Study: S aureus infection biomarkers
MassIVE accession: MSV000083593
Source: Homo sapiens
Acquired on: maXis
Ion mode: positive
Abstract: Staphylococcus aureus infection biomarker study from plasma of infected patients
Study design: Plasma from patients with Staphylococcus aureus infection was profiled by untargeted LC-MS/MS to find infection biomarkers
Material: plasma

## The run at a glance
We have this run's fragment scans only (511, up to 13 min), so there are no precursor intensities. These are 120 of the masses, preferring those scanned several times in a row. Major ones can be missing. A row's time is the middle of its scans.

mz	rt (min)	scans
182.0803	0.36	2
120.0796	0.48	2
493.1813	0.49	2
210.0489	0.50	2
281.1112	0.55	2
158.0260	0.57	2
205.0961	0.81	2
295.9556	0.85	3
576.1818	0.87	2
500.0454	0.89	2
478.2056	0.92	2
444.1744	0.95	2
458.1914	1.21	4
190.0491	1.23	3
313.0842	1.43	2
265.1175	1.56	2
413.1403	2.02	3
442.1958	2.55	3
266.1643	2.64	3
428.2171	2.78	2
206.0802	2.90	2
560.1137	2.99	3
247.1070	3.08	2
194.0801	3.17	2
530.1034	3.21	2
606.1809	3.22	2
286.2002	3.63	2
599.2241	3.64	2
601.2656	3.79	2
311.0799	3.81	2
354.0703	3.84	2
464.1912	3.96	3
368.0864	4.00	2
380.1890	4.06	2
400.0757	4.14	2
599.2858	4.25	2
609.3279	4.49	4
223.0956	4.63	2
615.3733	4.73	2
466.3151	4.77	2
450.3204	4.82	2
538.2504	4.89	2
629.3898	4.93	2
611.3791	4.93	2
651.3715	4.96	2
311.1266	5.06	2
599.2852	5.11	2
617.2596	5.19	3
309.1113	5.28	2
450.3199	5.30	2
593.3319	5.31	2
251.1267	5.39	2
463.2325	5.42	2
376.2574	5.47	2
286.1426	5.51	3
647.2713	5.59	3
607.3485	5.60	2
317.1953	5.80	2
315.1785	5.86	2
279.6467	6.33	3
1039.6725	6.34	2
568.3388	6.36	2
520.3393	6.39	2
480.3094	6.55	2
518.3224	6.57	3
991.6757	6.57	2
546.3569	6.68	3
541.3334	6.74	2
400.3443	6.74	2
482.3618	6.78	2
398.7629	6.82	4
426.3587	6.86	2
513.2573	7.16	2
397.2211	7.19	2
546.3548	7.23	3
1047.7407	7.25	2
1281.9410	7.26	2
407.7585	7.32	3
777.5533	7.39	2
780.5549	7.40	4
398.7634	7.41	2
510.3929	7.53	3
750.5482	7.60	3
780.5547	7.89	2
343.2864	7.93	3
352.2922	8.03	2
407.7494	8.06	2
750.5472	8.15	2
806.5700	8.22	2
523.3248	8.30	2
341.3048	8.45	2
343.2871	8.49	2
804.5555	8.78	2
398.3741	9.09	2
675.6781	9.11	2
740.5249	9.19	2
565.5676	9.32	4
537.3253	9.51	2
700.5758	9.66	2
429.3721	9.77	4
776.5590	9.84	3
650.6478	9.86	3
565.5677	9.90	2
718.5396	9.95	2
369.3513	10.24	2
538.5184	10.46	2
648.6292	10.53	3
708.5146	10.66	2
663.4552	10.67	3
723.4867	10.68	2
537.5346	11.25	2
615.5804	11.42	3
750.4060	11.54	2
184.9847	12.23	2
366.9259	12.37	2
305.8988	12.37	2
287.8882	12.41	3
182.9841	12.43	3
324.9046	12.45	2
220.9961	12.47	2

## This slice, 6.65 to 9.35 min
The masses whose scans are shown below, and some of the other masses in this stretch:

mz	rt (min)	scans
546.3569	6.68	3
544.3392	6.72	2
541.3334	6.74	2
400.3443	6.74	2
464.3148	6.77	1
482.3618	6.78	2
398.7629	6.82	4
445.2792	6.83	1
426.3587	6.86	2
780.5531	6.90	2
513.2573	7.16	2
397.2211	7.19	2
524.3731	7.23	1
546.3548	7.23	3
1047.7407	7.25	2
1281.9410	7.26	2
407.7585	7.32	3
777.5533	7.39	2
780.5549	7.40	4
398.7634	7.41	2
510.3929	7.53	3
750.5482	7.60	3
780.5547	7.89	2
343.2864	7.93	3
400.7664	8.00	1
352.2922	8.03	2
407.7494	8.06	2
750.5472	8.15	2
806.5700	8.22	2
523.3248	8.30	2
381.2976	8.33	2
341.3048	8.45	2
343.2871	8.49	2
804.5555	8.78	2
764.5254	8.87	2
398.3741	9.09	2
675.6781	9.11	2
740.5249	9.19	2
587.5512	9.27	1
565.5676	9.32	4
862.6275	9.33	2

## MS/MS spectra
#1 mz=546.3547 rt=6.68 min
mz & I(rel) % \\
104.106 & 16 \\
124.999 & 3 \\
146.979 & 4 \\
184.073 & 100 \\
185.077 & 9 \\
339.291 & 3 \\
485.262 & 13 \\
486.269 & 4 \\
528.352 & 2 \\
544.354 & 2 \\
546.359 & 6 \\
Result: Likely the lipid LPC 20:3 (C28H52NO7P, [M+H]+). (p = 0.72).
Assigned peaks:
  m/z 104.106 C5H14NO+

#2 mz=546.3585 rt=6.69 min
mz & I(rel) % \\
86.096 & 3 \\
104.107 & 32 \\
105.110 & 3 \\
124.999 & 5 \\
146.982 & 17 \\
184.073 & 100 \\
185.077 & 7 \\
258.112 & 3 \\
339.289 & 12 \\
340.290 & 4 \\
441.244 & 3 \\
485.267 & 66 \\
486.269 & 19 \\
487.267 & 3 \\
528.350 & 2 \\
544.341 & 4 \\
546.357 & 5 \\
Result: Likely the lipid LPC 20:3 (C28H52NO7P, [M+H]+). (p = 0.82).
Assigned peaks:
  m/z 104.107 C5H14NO+
  m/z 124.999 C2H6O4P+
  m/z 339.289 C21H39O3+
  m/z 546.357 precursor

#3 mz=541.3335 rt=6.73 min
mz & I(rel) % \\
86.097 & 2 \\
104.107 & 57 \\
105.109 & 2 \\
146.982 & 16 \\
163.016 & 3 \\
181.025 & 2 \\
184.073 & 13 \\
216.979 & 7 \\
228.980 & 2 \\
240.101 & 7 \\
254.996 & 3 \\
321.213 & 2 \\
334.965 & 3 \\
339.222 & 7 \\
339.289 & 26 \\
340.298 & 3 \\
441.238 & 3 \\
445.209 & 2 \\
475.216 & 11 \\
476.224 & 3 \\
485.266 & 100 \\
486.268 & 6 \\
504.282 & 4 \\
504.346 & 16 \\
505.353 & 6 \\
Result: Losses from the precursor: C4H8 to 485.266. Small ions: 104.107 C5H14NO+. Possible markers: 104.107 (choline). Formula: undetermined. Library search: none.

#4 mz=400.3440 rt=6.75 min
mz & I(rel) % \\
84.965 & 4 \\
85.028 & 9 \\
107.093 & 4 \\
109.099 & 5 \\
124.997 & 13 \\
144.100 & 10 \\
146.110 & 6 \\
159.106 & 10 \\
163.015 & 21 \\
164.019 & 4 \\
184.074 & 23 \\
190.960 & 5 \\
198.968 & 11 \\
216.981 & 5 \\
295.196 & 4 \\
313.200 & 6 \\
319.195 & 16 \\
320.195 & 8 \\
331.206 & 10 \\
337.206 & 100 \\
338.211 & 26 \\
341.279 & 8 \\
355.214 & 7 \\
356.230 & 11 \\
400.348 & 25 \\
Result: Tentative composition C23H46NO4+. This scan alone may not settle the call. Some main peaks are unassigned, so the spectrum may be mixed.

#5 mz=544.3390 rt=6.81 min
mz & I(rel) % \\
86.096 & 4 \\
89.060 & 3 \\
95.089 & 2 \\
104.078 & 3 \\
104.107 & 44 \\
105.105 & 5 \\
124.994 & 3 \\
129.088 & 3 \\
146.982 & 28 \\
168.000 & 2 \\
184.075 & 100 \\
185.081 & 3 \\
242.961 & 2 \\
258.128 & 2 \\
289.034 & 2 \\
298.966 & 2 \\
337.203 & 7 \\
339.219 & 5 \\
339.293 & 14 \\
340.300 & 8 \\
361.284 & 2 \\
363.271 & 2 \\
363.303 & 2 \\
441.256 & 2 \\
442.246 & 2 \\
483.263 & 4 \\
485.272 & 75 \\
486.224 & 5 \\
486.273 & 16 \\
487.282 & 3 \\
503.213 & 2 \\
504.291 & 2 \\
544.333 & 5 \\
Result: A weak lead: LPC 20:4, C28H50NO7P, [M+H]+. This scan alone may not settle the call. (p = 0.67).
Assigned peaks:
  m/z 104.107 C5H14NO+
  m/z 184.075 C12H10NO+
  m/z 340.300 C24H38N+
  m/z 544.333 precursor

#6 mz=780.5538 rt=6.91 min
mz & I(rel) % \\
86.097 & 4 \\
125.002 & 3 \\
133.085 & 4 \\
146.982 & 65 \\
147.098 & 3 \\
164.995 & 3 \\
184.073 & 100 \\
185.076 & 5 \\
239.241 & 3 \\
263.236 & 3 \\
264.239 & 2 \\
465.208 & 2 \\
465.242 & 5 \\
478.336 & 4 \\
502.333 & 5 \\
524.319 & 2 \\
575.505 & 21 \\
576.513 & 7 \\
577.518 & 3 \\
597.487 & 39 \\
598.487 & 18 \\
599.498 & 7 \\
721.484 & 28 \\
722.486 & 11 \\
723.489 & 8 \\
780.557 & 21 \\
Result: A weak lead: PC 36:5, C44H78NO8P, [M+H]+. (p = 0.58).
Assigned peaks:
  m/z 146.982 C4H4O4P+
  m/z 575.505 C37H67O4+
  m/z 598.487 C35H69NO4P+
  m/z 599.498 C39H67O4+
  m/z 780.557 precursor

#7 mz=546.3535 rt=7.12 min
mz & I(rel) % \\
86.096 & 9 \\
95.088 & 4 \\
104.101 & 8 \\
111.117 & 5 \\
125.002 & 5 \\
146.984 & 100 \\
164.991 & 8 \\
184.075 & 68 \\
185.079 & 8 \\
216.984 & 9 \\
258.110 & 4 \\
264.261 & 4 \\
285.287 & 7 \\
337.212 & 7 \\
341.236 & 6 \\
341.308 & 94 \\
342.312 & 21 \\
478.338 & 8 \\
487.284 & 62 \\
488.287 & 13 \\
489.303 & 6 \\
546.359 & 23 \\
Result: Likely the lipid LPC 18:0 (C26H54NO7P, [M+Na]+). (p = 0.77).
Assigned peaks:
  m/z 86.096 C5H12N+
  m/z 111.117 C8H15+
  m/z 146.984 C4H4O4P+
  m/z 164.991 C2H7NaO5P+
  m/z 184.075 C12H10NO+
  m/z 337.212 C16H34O5P+

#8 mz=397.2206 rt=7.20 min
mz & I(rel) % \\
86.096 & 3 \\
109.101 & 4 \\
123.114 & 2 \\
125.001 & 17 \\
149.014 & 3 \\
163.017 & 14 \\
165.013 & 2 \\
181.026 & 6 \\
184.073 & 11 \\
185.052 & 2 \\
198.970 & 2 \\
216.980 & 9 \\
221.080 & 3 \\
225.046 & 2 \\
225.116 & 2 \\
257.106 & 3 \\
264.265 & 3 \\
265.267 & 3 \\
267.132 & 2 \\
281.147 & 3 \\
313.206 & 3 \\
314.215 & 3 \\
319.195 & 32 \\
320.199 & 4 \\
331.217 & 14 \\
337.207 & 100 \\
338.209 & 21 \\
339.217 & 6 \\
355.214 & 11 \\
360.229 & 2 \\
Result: Tentative composition C21H33O7+. Some main peaks are unassigned, so the spectrum may be mixed.

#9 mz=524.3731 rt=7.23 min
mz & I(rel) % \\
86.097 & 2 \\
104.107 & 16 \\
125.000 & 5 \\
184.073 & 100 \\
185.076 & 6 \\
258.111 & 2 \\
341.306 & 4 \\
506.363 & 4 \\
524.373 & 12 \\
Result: Comes out with scan 7, and together they fit one molecule, C26H54NO7P, as [M+Na]+ there and [M+H]+ here. Level 3: LPC 18:0 | C26H54NO7P | [M+H]+.
Assigned peaks:
  m/z 104.107 C5H14NO+
  m/z 125.000 C2H6O4P+
  m/z 524.373 precursor

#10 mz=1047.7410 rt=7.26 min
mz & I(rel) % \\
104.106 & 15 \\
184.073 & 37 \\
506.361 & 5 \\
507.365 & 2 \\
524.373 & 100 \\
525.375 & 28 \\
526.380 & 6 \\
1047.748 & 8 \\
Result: Comes out with scan 7, and the two masses fit one molecule, C26H54NO7P, as [M+Na]+ there and [2M+H]+ here. So this ion is probably C52H109N2O14P2+.

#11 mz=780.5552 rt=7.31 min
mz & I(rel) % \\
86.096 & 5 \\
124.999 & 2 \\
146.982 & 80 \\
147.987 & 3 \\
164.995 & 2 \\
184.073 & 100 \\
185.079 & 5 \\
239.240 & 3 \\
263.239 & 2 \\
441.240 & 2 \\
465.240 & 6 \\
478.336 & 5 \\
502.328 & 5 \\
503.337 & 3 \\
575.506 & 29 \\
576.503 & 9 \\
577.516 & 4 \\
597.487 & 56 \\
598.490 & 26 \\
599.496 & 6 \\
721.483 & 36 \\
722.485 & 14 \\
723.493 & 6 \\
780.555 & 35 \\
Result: A weak lead: PC 36:5, C44H78NO8P, [M+H]+. (p = 0.58).
Assigned peaks:
  m/z 86.096 C5H12N+
  m/z 146.982 C4H4O4P+
  m/z 465.240 C25H38O6P+
  m/z 502.328 C26H49NO6P+
  m/z 576.503 C33H71NO4P+
  m/z 577.516 C37H69O4+
  m/z 723.493 C41H72O8P+ loss of C3H7N
  m/z 780.555 precursor

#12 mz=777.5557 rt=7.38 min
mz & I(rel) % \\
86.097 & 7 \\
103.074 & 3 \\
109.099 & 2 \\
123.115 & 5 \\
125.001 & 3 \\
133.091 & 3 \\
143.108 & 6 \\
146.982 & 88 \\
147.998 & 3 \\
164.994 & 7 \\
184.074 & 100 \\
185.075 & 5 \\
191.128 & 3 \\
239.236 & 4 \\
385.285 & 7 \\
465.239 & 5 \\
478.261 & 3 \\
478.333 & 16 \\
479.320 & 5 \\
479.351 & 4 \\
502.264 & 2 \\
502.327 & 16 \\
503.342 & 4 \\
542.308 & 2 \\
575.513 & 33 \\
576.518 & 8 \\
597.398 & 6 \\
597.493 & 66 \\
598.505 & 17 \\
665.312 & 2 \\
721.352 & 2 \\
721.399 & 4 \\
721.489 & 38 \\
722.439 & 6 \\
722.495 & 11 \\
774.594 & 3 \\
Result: Losses from the precursor: C4H8 to 721.489, C6H12O6 to 597.493. Small ions: 86.097 C5H12N+. Formula: undetermined. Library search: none.

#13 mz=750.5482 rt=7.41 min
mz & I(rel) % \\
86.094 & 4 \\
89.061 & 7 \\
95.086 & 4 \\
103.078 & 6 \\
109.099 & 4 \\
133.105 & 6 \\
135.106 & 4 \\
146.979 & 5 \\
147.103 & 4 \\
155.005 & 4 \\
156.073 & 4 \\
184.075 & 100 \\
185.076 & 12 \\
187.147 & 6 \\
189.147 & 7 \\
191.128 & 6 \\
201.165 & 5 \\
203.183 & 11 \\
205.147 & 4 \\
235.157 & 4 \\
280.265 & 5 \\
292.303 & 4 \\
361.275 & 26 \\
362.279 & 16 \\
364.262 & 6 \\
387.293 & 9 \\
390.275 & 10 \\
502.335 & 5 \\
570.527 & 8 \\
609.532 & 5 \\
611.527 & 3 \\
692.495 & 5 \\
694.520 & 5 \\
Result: Composition C43H77NO7P+; not identified further. (p = 0.92). Likely class: Glycerophospholipids. This scan alone may not settle the call.
Assigned peaks:
  m/z 184.075 C12H10NO+
  m/z 187.147 C14H19+
  m/z 189.147 C10H21O3+
  m/z 191.128 C9H19O4+
  m/z 609.532 C38H74O3P+
  m/z 692.495 C40H71NO6P+ loss of C3H6O

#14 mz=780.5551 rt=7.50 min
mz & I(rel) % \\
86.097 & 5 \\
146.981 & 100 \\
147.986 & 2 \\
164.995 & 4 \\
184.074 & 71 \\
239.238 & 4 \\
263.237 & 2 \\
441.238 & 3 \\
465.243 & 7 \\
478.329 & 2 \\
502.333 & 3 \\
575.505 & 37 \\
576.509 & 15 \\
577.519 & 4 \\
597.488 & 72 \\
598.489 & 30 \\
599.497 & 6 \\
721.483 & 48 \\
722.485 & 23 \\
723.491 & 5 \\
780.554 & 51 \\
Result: Tentative composition C44H79NO8P+. (p = 0.58). Likely class: Glycerophospholipids.
Assigned peaks:
  m/z 86.097 C5H12N+
  m/z 164.995 C4H6O5P+
  m/z 239.238 C16H31O+
  m/z 575.505 C37H67O4+
  m/z 597.488 C39H65O4+
  m/z 598.489 C35H69NO4P+
  m/z 721.483 C41H70O8P+ loss of C3H9N
  m/z 780.554 precursor

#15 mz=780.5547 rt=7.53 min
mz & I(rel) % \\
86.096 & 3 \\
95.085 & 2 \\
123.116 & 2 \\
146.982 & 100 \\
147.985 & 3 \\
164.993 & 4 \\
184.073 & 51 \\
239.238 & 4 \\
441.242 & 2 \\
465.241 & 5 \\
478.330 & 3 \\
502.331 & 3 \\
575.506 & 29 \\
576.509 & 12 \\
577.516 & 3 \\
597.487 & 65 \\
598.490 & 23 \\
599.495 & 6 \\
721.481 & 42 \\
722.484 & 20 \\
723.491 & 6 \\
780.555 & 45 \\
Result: C42H80NNaO8P+; most likely C42H80NO8P as [M+Na]+. No structure assigned. (p = 0.74). Likely class: Glycerophospholipids.
Assigned peaks:
  m/z 146.982 C2H5NaO4P+
  m/z 723.491 C39H73NaO8P+ loss of C3H7N
  m/z 780.555 precursor

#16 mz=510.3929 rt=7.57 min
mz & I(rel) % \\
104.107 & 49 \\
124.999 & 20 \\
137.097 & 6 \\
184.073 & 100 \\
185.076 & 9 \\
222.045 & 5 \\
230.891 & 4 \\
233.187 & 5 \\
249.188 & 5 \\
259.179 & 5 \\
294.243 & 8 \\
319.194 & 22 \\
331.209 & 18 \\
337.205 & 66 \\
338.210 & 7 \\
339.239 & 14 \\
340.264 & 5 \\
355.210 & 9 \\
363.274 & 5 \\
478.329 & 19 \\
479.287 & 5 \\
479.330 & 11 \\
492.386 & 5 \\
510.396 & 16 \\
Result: C26H57NO6P+; most likely C26H56NO6P as [M+H]+. No structure assigned. (p = 0.96). Likely class: Glycerophospholipids.
Assigned peaks:
  m/z 104.107 C5H14NO+
  m/z 124.999 C2H6O4P+
  m/z 137.097 C9H13O+
  m/z 233.187 C16H25O+

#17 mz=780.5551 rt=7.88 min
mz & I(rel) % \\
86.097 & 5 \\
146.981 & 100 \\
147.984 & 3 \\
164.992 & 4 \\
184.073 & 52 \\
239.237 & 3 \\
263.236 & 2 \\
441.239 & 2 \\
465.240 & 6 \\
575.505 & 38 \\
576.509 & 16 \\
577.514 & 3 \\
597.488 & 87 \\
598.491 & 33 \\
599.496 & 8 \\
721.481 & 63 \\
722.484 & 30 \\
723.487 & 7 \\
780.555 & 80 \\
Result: Tentative composition C44H79NO8P+. (p = 0.58). Likely class: Glycerophospholipids.
Assigned peaks:
  m/z 465.240 C25H38O6P+
  m/z 575.505 C37H67O4+
  m/z 721.481 C41H70O8P+ loss of C3H9N
  m/z 780.555 precursor

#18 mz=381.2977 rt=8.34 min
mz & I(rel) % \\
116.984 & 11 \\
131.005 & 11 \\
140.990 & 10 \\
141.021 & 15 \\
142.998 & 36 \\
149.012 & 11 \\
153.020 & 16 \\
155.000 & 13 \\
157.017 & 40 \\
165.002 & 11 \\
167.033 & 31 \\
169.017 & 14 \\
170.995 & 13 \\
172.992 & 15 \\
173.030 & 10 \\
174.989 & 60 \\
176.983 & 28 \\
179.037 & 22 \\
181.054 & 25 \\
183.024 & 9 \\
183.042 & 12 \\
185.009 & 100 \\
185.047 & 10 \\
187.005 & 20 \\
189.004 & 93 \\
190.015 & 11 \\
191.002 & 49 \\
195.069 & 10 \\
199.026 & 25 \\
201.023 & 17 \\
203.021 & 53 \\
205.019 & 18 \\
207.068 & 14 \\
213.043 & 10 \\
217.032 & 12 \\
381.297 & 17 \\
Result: Tentative composition C21H42NaO4+. This ion alone may not settle the call. Some main peaks are unassigned, so the spectrum may be mixed.

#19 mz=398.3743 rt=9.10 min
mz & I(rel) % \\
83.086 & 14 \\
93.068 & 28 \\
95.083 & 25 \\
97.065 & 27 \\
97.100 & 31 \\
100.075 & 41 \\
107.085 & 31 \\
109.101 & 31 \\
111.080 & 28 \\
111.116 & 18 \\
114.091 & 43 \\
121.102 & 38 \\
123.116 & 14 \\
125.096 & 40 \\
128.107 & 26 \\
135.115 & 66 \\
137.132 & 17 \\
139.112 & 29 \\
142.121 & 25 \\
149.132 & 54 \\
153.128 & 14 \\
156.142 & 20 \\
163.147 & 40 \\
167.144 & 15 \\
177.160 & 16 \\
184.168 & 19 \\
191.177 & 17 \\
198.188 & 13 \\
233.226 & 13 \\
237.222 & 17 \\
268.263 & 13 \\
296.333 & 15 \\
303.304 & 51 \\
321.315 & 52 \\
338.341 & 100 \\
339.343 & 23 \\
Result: Small ions: 149.132 C11H17+, 137.132 C10H17+, 125.096 C8H13O+, 123.116 C9H15+, 111.116 C8H15+, 109.101 C8H13+, 107.085 C8H11+, 97.100 C7H13+, 83.086 C6H11+. Formula candidates: C23H48N3O2+, score 0.19. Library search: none.

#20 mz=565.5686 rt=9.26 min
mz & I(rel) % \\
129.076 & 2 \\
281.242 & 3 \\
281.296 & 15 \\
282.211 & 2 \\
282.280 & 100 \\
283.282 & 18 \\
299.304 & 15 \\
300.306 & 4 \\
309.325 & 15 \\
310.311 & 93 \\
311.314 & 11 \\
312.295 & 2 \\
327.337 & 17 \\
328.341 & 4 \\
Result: [M+H]+ of C36H72N2O2; probably N-[2-(hexadecanoylamino)ethyl]octadecanamide, CCCCCCCCCCCCCCCCCC(=O)NCCNC(=O)CCCCCCCCCCCCCCC or a near isomer. (p = 0.73). Likely class: Fatty Acyls.
Assigned peaks:
  m/z 281.296 C18H37N2+
  m/z 282.280 C18H36NO+
  m/z 299.304 C18H39N2O+
  m/z 309.325 C20H41N2+
  m/z 310.311 C20H40NO+
  m/z 327.337 C20H43N2O+

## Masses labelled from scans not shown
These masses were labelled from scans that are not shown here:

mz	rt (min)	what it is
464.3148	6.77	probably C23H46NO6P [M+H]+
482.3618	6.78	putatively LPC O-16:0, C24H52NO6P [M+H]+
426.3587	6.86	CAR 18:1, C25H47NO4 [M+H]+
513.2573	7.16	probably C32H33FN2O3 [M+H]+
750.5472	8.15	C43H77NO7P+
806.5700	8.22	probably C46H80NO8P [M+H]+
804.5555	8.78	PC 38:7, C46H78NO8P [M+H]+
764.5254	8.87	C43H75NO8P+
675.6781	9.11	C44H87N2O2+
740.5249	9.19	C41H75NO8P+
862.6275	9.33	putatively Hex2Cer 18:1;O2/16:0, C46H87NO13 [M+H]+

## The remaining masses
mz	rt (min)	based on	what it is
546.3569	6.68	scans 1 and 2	likely LPC 20:3, C28H52NO7P [M+H]+
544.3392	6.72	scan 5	tentatively LPC 20:4, C28H50NO7P [M+H]+
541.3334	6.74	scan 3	unknown
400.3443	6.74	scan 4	tentatively C23H46NO4+ (the spectrum may be mixed)
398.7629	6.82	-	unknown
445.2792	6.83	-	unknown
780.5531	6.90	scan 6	tentatively PC 36:5, C44H78NO8P [M+H]+
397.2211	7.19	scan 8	tentatively C21H33O7+ (the spectrum may be mixed)
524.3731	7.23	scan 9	LPC 18:0, C26H54NO7P [M+H]+
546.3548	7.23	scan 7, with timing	probably [M+Na]+ of the molecule that gives 524.3731 (LPC 18:0)
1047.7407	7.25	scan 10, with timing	probably [2M+H]+ of the molecule that gives 524.3731 (LPC 18:0)
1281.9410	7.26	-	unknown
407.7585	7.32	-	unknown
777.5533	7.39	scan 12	unknown
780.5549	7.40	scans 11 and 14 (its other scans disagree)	tentatively PC 36:5, C44H78NO8P [M+H]+
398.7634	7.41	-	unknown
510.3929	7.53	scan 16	probably C26H56NO6P [M+H]+
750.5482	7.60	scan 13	probably C43H77NO7P+
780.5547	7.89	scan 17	tentatively C44H79NO8P+
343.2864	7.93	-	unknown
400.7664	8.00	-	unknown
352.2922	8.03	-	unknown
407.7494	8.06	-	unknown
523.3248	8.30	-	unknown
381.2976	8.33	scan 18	tentatively C21H42NaO4+ (the spectrum may be mixed)
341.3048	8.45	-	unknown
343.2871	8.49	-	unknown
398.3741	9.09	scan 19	unknown
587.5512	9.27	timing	probably [M+Na]+ of the molecule that gives 565.5676 (likely N-[2-(hexadecanoylamino)ethyl]octadecanamide or an isomer), usually a lab contaminant
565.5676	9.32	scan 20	likely N-[2-(hexadecanoylamino)ethyl]octadecanamide or an isomer, C36H72N2O2 [M+H]+, usually a lab contaminant

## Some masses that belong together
- At 7.23 min, 3 masses probably come from one molecule, LPC 18:0 (C26H54NO7P): 524.3731 [M+H]+, 546.3548 [M+Na]+ and 1047.7407 [2M+H]+.
- At 9.32 min, 2 masses probably come from one molecule, likely N-[2-(hexadecanoylamino)ethyl]octadecanamide or an isomer (C36H72N2O2), usually a lab contaminant: 565.5676 [M+H]+ and 587.5512 [M+Na]+.